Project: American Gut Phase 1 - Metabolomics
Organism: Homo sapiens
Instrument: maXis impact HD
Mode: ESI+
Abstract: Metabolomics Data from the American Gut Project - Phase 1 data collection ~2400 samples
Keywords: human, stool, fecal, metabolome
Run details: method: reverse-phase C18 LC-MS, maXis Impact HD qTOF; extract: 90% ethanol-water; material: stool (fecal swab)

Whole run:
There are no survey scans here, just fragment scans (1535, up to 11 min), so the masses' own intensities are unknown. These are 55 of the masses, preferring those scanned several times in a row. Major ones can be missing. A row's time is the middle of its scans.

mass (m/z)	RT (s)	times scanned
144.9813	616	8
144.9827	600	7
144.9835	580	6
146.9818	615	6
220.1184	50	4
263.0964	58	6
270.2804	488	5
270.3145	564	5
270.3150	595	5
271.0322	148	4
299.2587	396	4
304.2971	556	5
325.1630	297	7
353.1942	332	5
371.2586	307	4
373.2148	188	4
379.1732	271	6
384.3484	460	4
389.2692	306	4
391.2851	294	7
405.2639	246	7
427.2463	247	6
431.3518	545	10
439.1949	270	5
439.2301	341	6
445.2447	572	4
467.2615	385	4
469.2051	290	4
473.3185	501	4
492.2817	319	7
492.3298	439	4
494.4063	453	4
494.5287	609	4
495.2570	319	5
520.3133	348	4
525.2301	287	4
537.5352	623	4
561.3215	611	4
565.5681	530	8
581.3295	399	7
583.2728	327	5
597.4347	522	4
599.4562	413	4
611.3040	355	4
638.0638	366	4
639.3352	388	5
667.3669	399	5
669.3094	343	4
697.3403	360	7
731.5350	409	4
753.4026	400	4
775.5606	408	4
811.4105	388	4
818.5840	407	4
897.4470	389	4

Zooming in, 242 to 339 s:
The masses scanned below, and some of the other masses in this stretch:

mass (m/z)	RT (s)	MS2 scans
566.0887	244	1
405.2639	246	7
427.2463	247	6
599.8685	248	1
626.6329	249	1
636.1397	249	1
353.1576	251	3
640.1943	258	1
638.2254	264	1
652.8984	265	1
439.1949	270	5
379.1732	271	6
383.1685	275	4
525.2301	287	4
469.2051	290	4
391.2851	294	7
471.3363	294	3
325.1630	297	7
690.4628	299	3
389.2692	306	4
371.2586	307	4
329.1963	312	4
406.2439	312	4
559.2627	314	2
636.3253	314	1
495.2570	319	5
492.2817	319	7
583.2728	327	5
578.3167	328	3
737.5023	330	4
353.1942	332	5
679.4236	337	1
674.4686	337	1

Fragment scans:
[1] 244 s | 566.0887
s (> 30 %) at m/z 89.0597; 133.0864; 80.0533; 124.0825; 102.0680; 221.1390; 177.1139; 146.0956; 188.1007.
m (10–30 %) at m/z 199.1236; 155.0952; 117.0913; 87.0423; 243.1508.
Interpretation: Fragments with one fitting formula: 146.0956 C10H12N+, 117.0913 C6H13O2+, 89.0597 C4H9O2+. Commonly read as 89.0597 (polyethylene glycol unit), though other structures fit.

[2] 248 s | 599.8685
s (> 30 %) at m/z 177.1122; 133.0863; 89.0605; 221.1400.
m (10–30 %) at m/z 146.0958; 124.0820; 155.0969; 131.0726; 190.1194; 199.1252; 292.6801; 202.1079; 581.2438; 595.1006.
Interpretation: Fragments with one fitting formula: 146.0958 C10H12N+, 89.0605 C4H9O2+. Commonly read as 89.0605 (polyethylene glycol unit), though other structures fit.

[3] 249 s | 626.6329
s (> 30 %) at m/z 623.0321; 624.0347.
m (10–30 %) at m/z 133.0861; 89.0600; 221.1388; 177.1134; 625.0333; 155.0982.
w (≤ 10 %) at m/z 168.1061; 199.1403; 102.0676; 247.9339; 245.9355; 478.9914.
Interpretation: Fragments with one fitting formula: 89.0600 C4H9O2+. Commonly read as 89.0600 (polyethylene glycol unit), though other structures fit.

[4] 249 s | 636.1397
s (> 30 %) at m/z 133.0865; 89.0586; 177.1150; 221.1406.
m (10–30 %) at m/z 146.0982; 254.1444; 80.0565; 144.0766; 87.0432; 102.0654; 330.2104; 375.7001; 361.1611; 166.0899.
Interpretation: Fragments with one fitting formula: 102.0654 C3H8N3O+, 89.0586 C4H9O2+, 87.0432 C4H7O2+. Commonly read as 89.0586 (polyethylene glycol unit), though other structures fit.

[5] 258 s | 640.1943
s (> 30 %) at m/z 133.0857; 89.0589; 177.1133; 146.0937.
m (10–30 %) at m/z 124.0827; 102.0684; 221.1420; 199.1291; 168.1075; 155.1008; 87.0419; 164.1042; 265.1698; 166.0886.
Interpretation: Fragments with one fitting formula: 89.0589 C4H9O2+. Commonly read as 89.0589 (polyethylene glycol unit), though other structures fit.

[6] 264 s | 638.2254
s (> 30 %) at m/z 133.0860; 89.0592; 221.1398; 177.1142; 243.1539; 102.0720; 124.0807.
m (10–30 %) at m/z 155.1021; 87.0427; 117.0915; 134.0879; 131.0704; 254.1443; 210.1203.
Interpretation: Fragments with one fitting formula: 131.0704 C6H11O3+, 117.0915 C6H13O2+, 89.0592 C4H9O2+. Commonly read as 89.0592 (polyethylene glycol unit), though other structures fit.

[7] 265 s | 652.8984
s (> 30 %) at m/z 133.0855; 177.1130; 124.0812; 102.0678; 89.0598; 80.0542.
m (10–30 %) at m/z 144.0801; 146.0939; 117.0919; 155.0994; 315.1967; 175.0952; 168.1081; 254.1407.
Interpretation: Fragments with one fitting formula: 144.0801 C10H10N+, 89.0598 C4H9O2+. Commonly read as 89.0598 (polyethylene glycol unit), though other structures fit.

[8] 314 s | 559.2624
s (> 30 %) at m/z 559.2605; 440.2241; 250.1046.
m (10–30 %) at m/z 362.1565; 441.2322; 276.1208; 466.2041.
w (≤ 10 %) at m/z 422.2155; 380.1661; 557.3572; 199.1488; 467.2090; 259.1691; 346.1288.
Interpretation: Likely formula C33H35FN2O5 ([M+H]+, ion C33H36FN2O5+). (p = 0.77).
Peak formulas, by exact mass: 276.1208: C15H18NO4+; 362.1565: C23H21FNO2+; 422.2155: C29H27FN2+•; 559.2605: C33H36FN2O5+ precursor

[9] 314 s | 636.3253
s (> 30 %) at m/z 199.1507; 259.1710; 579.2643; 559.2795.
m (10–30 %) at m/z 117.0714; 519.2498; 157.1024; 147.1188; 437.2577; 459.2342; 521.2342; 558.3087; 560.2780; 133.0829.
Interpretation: Ion formula probably C29H50NO14+. This ion alone may not settle the call.

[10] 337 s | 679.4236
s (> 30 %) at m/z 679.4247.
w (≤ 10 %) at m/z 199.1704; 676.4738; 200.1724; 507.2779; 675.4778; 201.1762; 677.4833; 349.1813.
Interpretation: Composition C32H64NaO13+; not identified further. This ion alone may not settle the call.

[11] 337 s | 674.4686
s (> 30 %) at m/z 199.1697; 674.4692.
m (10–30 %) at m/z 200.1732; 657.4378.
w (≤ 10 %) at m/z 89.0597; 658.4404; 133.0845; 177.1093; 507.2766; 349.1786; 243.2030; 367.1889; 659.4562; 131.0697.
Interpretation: Likely CCCCCCCCCC(=O)OCCOCCOCCOCCOCCOCCOCCOCCOCCOCCOCCO (C32H64O13, [M+NH4]+). (p = 0.76). Class: Fatty Acyls.
Possible structures for C32H64O13 [M+NH4]+ (probability): CCCCCCCCCC(=O)OCCOCCOCCOCCOCCOCCOCCOCCOCCOCCOCCO: 0.76; none of these: 0.24
Peak formulas, by exact mass: 89.0597: C4H9O2+; 199.1697: C12H23O2+; 657.4378: C32H65O13+; 674.4692: C32H68NO13+ precursor

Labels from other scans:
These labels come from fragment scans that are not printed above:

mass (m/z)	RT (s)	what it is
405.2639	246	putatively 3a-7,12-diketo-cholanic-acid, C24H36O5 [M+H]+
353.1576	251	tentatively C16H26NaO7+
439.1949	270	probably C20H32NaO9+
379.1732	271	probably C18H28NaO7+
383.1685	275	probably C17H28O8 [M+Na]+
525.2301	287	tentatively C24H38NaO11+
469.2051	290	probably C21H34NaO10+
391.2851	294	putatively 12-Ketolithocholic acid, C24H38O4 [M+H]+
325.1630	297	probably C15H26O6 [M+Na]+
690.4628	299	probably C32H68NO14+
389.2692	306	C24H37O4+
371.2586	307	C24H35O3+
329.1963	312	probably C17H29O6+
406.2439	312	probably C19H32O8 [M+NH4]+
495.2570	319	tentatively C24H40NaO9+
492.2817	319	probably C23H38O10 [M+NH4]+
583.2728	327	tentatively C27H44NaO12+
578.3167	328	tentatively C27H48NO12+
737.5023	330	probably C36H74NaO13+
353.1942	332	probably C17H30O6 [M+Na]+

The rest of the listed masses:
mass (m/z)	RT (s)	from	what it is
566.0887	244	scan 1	unknown
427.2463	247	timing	probably [M+Na]+ of the molecule that gives 405.2639 (putatively 3a-7,12-diketo-cholanic-acid)
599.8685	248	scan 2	unknown
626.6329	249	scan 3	unknown
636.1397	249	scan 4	unknown
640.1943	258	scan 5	unknown
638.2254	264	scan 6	unknown
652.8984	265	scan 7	unknown
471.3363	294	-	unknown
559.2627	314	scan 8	probably C33H35FN2O5 [M+H]+
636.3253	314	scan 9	tentatively C29H50NO14+
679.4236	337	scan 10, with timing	probably [M+Na]+ of the molecule that gives 674.4686 (C32H64O13), usually a lab contaminant
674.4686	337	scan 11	likely CCCCCCCCCC(=O)OCCOCCOCCOCCOCCOCCOCCOCCOCCOCCOCCO, C32H64O13 [M+NH4]+, usually a lab contaminant

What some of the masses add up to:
- At 246 s, 2 masses probably come from one molecule, putatively 3a-7,12-diketo-cholanic-acid (C24H36O5): 405.2639 [M+H]+ and 427.2463 [M+Na]+.
- At 337 s, 2 masses probably come from one molecule, likely CCCCCCCCCC(=O)OCCOCCOCCOCCOCCOCCOCCOCCOCCOCCOCCO (C32H64O13), usually a lab contaminant: 674.4686 [M+NH4]+ and 679.4236 [M+Na]+.